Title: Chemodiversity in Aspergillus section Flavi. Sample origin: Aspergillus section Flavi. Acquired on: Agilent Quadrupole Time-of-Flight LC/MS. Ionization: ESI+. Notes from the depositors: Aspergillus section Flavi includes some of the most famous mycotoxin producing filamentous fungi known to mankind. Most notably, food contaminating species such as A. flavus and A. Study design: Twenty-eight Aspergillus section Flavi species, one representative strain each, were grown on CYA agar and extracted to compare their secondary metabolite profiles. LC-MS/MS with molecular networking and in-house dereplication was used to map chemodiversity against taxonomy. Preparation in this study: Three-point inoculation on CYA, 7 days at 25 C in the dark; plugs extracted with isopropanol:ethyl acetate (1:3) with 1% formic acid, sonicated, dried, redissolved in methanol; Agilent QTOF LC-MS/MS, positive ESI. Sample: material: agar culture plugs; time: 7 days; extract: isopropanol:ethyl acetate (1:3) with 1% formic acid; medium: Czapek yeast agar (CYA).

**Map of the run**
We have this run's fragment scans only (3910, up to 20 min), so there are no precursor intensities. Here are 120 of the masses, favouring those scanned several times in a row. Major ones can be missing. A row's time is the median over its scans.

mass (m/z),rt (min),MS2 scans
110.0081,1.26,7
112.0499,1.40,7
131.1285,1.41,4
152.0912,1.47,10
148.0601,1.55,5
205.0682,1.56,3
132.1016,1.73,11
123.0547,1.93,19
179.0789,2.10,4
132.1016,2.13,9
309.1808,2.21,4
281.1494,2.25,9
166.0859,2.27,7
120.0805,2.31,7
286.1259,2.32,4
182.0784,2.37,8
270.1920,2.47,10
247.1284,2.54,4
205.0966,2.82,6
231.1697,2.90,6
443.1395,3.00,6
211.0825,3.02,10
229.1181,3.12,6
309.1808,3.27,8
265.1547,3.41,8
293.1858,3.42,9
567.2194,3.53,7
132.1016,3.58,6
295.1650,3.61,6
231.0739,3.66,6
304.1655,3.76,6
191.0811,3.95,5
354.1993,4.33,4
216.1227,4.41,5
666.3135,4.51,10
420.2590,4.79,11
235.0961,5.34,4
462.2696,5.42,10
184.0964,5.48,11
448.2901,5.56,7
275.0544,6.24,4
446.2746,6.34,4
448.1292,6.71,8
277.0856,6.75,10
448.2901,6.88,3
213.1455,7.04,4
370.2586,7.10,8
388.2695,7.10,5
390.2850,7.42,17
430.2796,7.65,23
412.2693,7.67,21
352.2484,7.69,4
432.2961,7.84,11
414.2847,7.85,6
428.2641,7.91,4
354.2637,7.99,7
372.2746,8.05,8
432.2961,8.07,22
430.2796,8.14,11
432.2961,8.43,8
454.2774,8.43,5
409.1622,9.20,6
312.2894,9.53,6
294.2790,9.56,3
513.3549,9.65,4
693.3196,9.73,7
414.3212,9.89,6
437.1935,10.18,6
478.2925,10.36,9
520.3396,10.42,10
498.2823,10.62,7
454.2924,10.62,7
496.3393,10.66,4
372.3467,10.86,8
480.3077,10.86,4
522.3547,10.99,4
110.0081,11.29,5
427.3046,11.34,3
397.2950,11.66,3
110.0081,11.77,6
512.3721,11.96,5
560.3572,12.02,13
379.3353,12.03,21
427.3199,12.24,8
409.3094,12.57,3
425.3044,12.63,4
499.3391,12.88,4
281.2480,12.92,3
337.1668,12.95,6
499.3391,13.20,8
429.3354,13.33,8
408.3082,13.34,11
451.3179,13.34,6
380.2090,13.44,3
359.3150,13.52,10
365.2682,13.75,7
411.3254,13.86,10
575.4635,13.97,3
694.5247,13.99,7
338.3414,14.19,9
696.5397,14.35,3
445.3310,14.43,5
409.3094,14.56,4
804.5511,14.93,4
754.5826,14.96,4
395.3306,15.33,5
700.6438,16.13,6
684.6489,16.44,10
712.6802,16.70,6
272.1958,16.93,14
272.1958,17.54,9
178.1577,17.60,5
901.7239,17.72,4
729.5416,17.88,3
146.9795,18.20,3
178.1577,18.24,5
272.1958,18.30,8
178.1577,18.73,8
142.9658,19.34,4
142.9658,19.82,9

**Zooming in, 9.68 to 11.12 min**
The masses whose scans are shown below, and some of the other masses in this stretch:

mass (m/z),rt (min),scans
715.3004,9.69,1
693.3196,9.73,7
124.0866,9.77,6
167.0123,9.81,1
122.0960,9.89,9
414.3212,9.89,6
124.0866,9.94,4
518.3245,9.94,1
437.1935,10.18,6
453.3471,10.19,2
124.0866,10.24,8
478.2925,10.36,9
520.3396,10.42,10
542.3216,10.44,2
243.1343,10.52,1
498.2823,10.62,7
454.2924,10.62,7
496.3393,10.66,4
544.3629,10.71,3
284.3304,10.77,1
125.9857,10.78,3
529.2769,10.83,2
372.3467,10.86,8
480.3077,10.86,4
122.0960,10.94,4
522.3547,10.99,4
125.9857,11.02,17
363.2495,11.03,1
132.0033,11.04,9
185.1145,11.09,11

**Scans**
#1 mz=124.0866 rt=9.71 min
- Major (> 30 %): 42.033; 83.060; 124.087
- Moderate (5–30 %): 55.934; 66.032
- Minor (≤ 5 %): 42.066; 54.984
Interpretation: Ion formula C6H10N3+; adduct and structure open. (p = 0.98).
Fragment ions: 42.033: C2H4N+; 83.060: C4H7N2+; 124.087: C6H10N3+ (precursor)

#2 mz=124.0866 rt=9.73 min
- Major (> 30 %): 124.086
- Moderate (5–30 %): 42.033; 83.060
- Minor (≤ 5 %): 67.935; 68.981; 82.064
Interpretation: Ion formula C6H10N3+; adduct and structure open. (p = 1.00).
Fragment ions: 42.033: C2H4N+; 82.064: C5H8N+; 83.060: C4H7N2+; 124.086: C6H10N3+ (precursor)

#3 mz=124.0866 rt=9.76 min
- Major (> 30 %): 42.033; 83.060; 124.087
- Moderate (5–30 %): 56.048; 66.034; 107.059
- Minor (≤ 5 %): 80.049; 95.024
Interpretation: Ion formula C6H10N3+; adduct and structure open. (p = 1.00).
Fragment ions: 42.033: C2H4N+; 66.034: C4H4N+; 83.060: C4H7N2+; 107.059: C6H7N2+; 124.087: C6H10N3+ (precursor)

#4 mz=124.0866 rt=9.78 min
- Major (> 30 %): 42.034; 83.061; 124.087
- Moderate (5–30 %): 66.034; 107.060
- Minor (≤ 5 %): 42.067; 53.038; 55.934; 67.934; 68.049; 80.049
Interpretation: Ion formula C6H10N3+; adduct and structure open. (p = 1.00).
Fragment ions: 42.034: C2H4N+; 66.034: C4H4N+; 83.061: C4H7N2+; 107.060: C6H7N2+; 124.087: C6H10N3+ (precursor)

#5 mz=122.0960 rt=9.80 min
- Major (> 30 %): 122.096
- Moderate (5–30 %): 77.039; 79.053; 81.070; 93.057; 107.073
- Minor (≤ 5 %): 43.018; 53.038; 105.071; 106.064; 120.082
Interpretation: Ion C8H12N+, likely [M+H]+ of C8H11N; structure open. (p = 0.96).
Fragment ions: 53.038: C4H5+; 77.039: C6H5+; 79.053: C6H7+; 81.070: C6H9+; 93.057: C6H7N+•; 106.064: C7H8N+; 107.073: C7H9N+•; 122.096: C8H12N+ (precursor)
Structure candidates for C8H11N [M+H]+, most likely first: 2,4,6-Trimethylpyridine, Cc1cc(C)nc(C)c1: 0.48; 2,3,6-trimethylpyridine, Cc1ccc(C)c(C)n1: 0.06; something else: 0.46

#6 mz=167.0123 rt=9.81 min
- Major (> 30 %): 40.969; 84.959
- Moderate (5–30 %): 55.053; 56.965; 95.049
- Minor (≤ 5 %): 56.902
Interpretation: Likely inorganic or metal-containing ion. (p = 0.80)

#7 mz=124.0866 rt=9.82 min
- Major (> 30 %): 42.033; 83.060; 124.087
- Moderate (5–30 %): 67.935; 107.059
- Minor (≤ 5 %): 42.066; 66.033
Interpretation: Ion formula C6H10N3+; adduct and structure open. (p = 1.00).
Fragment ions: 42.033: C2H4N+; 66.033: C4H4N+; 83.060: C4H7N2+; 124.087: C6H10N3+ (precursor)

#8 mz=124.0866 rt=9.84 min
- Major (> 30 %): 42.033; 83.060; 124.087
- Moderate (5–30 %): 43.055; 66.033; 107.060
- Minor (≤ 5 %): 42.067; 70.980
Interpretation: Ion formula C6H10N3+; adduct and structure open. (p = 1.00).
Fragment ions: 42.033: C2H4N+; 66.033: C4H4N+; 83.060: C4H7N2+; 107.060: C6H7N2+; 124.087: C6H10N3+ (precursor)

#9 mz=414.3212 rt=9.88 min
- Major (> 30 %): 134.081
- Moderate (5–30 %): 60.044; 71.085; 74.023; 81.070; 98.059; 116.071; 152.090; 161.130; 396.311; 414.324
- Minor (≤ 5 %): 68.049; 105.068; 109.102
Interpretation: Ion C23H44NO5+, likely [M+H]+ of C23H43NO5; structure open. (p = 0.74).
Fragment ions: 60.044: C2H6NO+; 68.049: C4H6N+; 71.085: C5H11+; 74.023: C2H4NO2+; 81.070: C6H9+; 98.059: C5H8NO+; 116.071: C5H10NO2+; 134.081: C5H12NO3+; 396.311: C23H42NO4+; 414.324: C23H44NO5+ (precursor)

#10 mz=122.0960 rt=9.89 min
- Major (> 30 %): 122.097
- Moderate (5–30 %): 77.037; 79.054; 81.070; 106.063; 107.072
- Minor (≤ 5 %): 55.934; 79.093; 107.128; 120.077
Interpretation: Ion formula C8H12N+; adduct and structure open. (p = 1.00). Likely class: Pyridines and derivatives.
Fragment ions: 79.054: C6H7+; 81.070: C6H9+; 107.072: C7H9N+•; 122.097: C8H12N+ (precursor)

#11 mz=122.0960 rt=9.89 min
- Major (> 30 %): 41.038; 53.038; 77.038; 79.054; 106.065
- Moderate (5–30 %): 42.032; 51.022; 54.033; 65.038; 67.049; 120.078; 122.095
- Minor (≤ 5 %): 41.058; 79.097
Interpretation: Ion C8H12N+, likely [M+H]+ of C8H11N; structure open. (p = 0.97). Likely class: Pyridines and derivatives.
Fragment ions: 41.038: C3H5+; 53.038: C4H5+; 54.033: C3H4N+; 65.038: C5H5+; 77.038: C6H5+; 79.054: C6H7+; 106.065: C7H8N+; 122.095: C8H12N+ (precursor)
Structure candidates for C8H11N [M+H]+, most likely first: 2,4,6-Trimethylpyridine, Cc1cc(C)nc(C)c1: 0.28; 2,3,6-trimethylpyridine, Cc1ccc(C)c(C)n1: 0.06; 2,3,5-Trimethylpyridine, Cc1cnc(C)c(C)c1: 0.04; something else: 0.62

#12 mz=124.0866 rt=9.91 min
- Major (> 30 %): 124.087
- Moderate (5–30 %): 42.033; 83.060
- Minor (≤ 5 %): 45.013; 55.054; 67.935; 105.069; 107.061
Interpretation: Ion formula C6H10N3+; adduct and structure open. (p = 1.00).
Fragment ions: 42.033: C2H4N+; 55.054: C4H7+; 83.060: C4H7N2+; 107.061: C6H7N2+; 124.087: C6H10N3+ (precursor)

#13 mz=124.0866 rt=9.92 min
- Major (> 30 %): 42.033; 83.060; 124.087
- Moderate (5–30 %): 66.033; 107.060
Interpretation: Ion formula C6H10N3+; adduct and structure open. (p = 1.00).
Fragment ions: 42.033: C2H4N+; 66.033: C4H4N+; 83.060: C4H7N2+; 107.060: C6H7N2+; 124.087: C6H10N3+ (precursor)

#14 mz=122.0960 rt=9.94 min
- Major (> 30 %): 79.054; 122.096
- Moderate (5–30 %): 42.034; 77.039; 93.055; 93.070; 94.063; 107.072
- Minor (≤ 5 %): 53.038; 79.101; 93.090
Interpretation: Ion formula C8H12N+; adduct and structure open. (p = 1.00).
Fragment ions: 42.034: C2H4N+; 53.038: C4H5+; 77.039: C6H5+; 79.054: C6H7+; 93.070: C7H9+; 122.096: C8H12N+ (precursor)

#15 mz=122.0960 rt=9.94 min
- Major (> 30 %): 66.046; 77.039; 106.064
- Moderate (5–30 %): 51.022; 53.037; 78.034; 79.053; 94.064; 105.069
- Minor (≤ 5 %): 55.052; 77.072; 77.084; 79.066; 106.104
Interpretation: Ion C8H12N+, likely [M+H]+ of C8H11N; structure open. (p = 0.95). Likely class: Pyridines and derivatives.
Fragment ions: 77.039: C6H5+; 78.034: C5H4N+; 79.053: C6H7+; 94.064: C6H8N+; 105.069: C8H9+; 106.064: C7H8N+
Structure candidates for C8H11N [M+H]+, most likely first: 2,4,6-Trimethylpyridine, Cc1cc(C)nc(C)c1: 0.07; 2,3,6-trimethylpyridine, Cc1ccc(C)c(C)n1: 0.04; something else: 0.89

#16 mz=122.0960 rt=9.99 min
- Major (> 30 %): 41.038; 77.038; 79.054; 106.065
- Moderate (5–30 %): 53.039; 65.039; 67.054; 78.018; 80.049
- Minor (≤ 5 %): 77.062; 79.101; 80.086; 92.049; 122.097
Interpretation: Ion C8H12N+, likely [M+H]+ of C8H11N; structure open. (p = 0.96).
Fragment ions: 41.038: C3H5+; 53.039: C4H5+; 65.039: C5H5+; 67.054: C5H7+; 77.038: C6H5+; 79.054: C6H7+; 80.049: C5H6N+; 106.065: C7H8N+; 122.097: C8H12N+ (precursor)
Structure candidates for C8H11N [M+H]+, most likely first: 2,4,6-Trimethylpyridine, Cc1cc(C)nc(C)c1: 0.28; 2,3,6-trimethylpyridine, Cc1ccc(C)c(C)n1: 0.06; 2,3,5-Trimethylpyridine, Cc1cnc(C)c(C)c1: 0.04; something else: 0.62

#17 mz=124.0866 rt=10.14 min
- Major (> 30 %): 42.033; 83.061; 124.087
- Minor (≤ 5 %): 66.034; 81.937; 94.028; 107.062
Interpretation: Ion formula C6H10N3+; adduct and structure open. (p = 0.98).
Fragment ions: 42.033: C2H4N+; 66.034: C4H4N+; 83.061: C4H7N2+; 124.087: C6H10N3+ (precursor)

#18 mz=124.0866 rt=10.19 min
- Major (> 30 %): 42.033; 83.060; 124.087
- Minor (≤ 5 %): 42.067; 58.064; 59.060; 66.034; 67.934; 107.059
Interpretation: Ion formula C6H10N3+; adduct and structure open. (p = 1.00).
Fragment ions: 42.033: C2H4N+; 83.060: C4H7N2+; 124.087: C6H10N3+ (precursor)

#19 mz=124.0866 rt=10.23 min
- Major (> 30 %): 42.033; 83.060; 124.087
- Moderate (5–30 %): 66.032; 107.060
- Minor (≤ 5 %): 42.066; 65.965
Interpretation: Ion formula C6H10N3+; adduct and structure open. (p = 0.98).
Fragment ions: 42.033: C2H4N+; 83.060: C4H7N2+; 107.060: C6H7N2+; 124.087: C6H10N3+ (precursor)

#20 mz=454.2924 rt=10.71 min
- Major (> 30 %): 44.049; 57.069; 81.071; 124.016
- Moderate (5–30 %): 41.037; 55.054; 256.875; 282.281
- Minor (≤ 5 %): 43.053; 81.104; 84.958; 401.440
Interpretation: [M+H]+ of C21H44NO7P; probably GPNAE 16:0, CCCCCCCCCCCCCCCC(=O)NCCOP(=O)(O)OCC(O)CO or a near isomer. (p = 0.71).
Fragment ions: 44.049: C2H6N+; 55.054: C4H7+; 57.069: C4H9+; 81.071: C6H9+; 124.016: C2H7NO3P+

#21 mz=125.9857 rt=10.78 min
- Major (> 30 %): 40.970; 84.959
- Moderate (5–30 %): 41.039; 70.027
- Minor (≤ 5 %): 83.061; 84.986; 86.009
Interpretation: Likely inorganic or metal-containing ion. (p = 0.80)

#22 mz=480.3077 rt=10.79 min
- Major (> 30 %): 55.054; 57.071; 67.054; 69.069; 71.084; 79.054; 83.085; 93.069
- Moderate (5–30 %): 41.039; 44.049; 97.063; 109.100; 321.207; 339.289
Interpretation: Likely the lipid LPE 18:1 (C23H46NO7P, [M+H]+). (p = 0.81).
Fragment ions: 41.039: C3H5+; 44.049: C2H6N+; 55.054: C4H7+; 67.054: C5H7+; 69.069: C5H9+; 79.054: C6H7+; 83.085: C6H11+; 93.069: C7H9+; 109.100: C8H13+; 339.289: C21H39O3+

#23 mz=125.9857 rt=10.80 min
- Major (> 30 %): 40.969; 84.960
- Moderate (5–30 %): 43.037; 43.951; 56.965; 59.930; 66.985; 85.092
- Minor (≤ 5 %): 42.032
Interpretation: Likely inorganic or metal-containing ion. (p = 0.80)

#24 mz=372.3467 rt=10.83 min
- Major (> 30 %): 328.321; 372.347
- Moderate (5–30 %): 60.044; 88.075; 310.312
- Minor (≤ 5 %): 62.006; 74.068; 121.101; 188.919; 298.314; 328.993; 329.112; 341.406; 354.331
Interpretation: Ion formula C22H46NO3+; adduct and structure open. This scan alone may not settle the call. (p = 0.97).
Fragment ions: 60.044: C2H6NO+; 88.075: C4H10NO+; 121.101: C9H13+; 328.321: C20H42NO2+; 372.347: C22H46NO3+ (precursor)

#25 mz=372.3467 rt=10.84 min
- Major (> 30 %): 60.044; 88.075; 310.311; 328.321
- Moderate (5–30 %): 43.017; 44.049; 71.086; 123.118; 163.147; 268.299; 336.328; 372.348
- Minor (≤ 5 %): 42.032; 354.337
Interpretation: Ion formula probably C22H46NO3+. (p = 0.75).
Fragment ions: 43.017: C2H3O+; 44.049: C2H6N+; 60.044: C2H6NO+; 71.086: C5H11+; 88.075: C4H10NO+; 163.147: C12H19+; 268.299: C18H38N+; 328.321: C20H42NO2+; 372.348: C22H46NO3+ (precursor)

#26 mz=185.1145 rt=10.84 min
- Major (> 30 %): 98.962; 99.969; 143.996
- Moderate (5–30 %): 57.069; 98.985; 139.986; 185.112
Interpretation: Likely inorganic or metal-containing ion. (p = 0.80)

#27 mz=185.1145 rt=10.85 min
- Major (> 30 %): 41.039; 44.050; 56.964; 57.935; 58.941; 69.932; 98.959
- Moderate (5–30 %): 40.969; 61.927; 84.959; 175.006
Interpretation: Likely inorganic or metal-containing ion. This scan alone may not settle the call. (p = 0.78)

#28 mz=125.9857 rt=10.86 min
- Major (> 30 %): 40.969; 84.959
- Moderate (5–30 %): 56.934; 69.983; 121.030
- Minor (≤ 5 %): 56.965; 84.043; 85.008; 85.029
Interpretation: Likely inorganic or metal-containing ion. (p = 0.80)

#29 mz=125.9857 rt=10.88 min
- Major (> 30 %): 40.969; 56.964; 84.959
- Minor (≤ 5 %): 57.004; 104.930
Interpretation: Likely inorganic or metal-containing ion. (p = 0.80)

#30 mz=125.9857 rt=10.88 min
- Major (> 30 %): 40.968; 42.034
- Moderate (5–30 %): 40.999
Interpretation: Likely inorganic or metal-containing ion. This scan alone may not settle the call. (p = 0.78)

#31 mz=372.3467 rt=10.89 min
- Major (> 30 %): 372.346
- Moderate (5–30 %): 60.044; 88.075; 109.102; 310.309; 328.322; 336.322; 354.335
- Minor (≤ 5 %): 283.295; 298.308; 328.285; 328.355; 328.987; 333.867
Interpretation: Ion formula C22H46NO3+; adduct and structure open. This scan alone may not settle the call. (p = 0.97).
Fragment ions: 60.044: C2H6NO+; 88.075: C4H10NO+; 109.102: C8H13+; 310.309: C20H40NO+; 328.285: C19H38NO3+; 328.355: C21H46NO+; 354.335: C22H44NO2+; 372.346: C22H46NO3+ (precursor)

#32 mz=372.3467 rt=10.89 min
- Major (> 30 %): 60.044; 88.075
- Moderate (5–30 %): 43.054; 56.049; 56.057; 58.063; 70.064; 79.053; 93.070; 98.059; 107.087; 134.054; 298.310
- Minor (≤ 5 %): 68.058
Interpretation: Likely the lipid Cer 22:0;O2 (C22H45NO3, [M+H]+). (p = 0.85).
Fragment ions: 43.054: C3H7+; 56.049: C3H6N+; 60.044: C2H6NO+; 70.064: C4H8N+; 79.053: C6H7+; 88.075: C4H10NO+; 93.070: C7H9+; 98.059: C5H8NO+; 298.310: C19H40NO+

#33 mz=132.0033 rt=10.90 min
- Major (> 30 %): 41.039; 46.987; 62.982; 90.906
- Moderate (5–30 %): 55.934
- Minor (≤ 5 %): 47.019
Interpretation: Likely inorganic or metal-containing ion. (p = 0.80)

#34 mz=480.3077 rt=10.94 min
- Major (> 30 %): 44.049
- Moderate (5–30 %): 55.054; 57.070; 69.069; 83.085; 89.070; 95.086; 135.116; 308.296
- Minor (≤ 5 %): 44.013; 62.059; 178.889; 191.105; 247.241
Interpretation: Tentatively the lipid LPE 18:1 (C23H46NO7P, [M+H]+). (p = 0.58).
Fragment ions: 44.049: C2H6N+; 55.054: C4H7+; 57.070: C4H9+; 69.069: C5H9+; 83.085: C6H11+; 95.086: C7H11+; 135.116: C10H15+; 247.241: C18H31+

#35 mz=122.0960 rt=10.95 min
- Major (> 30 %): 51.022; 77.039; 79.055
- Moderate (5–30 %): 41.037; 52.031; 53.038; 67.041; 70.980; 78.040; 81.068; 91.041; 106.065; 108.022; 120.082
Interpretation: Ion C8H12N+, likely [M+H]+ of C8H11N; structure open. (p = 0.92). Likely class: Pyridines and derivatives. This scan alone may not settle the call.
Fragment ions: 51.022: C4H3+; 53.038: C4H5+; 77.039: C6H5+; 79.055: C6H7+; 106.065: C7H8N+
Structure candidates for C8H11N [M+H]+, most likely first: 2,4,6-Trimethylpyridine, Cc1cc(C)nc(C)c1: 0.43; 2,3,6-trimethylpyridine, Cc1ccc(C)c(C)n1: 0.06; something else: 0.51

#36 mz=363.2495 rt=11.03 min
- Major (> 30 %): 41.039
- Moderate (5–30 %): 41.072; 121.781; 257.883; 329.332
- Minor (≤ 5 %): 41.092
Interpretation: Ion formula probably C20H36NaO4+. (p = 0.52).
Fragment ions: 41.039: C3H5+
Structure candidates for C20H36O4 [M+Na]+, most likely first: Bis(2-ethylhexyl), CCCCC(CC)COC(=O)C=CC(=O)OCC(CC)CCCC: 0.34; something else: 0.66

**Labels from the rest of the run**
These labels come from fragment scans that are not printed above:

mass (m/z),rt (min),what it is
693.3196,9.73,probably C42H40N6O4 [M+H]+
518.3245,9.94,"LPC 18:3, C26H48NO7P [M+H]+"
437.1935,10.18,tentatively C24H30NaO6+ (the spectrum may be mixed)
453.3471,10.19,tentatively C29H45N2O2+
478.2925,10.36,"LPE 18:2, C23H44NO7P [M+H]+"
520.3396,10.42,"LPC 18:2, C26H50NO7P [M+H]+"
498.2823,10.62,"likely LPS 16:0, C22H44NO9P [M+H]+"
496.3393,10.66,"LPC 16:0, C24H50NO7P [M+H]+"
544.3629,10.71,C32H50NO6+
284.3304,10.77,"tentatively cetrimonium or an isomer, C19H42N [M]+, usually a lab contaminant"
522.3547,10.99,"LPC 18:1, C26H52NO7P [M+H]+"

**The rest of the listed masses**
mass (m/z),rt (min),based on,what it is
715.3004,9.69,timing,probably [M+Na]+ of the molecule that gives 693.3196 (C42H40N6O4)
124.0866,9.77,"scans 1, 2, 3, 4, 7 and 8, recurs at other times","C6H10N3+ (perhaps background, or a peak's tail)"
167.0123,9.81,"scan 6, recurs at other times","probably an inorganic or metal-containing ion (perhaps background, or a peak's tail)"
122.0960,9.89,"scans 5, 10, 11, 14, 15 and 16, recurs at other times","probably C8H11N [M+H]+ (perhaps background, or a peak's tail)"
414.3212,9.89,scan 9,probably C23H43NO5 [M+H]+
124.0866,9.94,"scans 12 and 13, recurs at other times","C6H10N3+ (perhaps background, or a peak's tail)"
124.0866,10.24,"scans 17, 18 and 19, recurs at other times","C6H10N3+ (perhaps background, or a peak's tail)"
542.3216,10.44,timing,probably [M+Na]+ of the molecule that gives 520.3396 (LPC 18:2)
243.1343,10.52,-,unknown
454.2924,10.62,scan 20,"likely GPNAE 16:0 or an isomer, C21H44NO7P [M+H]+"
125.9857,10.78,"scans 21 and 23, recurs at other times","probably an inorganic or metal-containing ion (perhaps background, or a peak's tail)"
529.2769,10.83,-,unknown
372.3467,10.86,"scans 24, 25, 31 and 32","likely Cer 22:0;O2, C22H45NO3 [M+H]+"
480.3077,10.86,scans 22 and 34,"likely LPE 18:1, C23H46NO7P [M+H]+"
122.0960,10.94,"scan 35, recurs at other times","probably C8H11N [M+H]+ (perhaps background, or a peak's tail)"
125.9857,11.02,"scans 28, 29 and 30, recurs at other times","probably an inorganic or metal-containing ion (perhaps background, or a peak's tail)"
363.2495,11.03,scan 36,tentatively C20H36NaO4+
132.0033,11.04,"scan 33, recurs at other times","probably an inorganic or metal-containing ion (perhaps background, or a peak's tail)"
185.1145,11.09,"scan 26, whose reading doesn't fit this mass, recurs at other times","unknown (perhaps background, or a peak's tail)"

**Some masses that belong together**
- At 9.73 min, 2 masses probably come from one molecule, C42H40N6O4: 693.3196 [M+H]+ and 715.3004 [M+Na]+.
- At 10.42 min, 2 masses probably come from one molecule, LPC 18:2 (C26H50NO7P): 520.3396 [M+H]+ and 542.3216 [M+Na]+.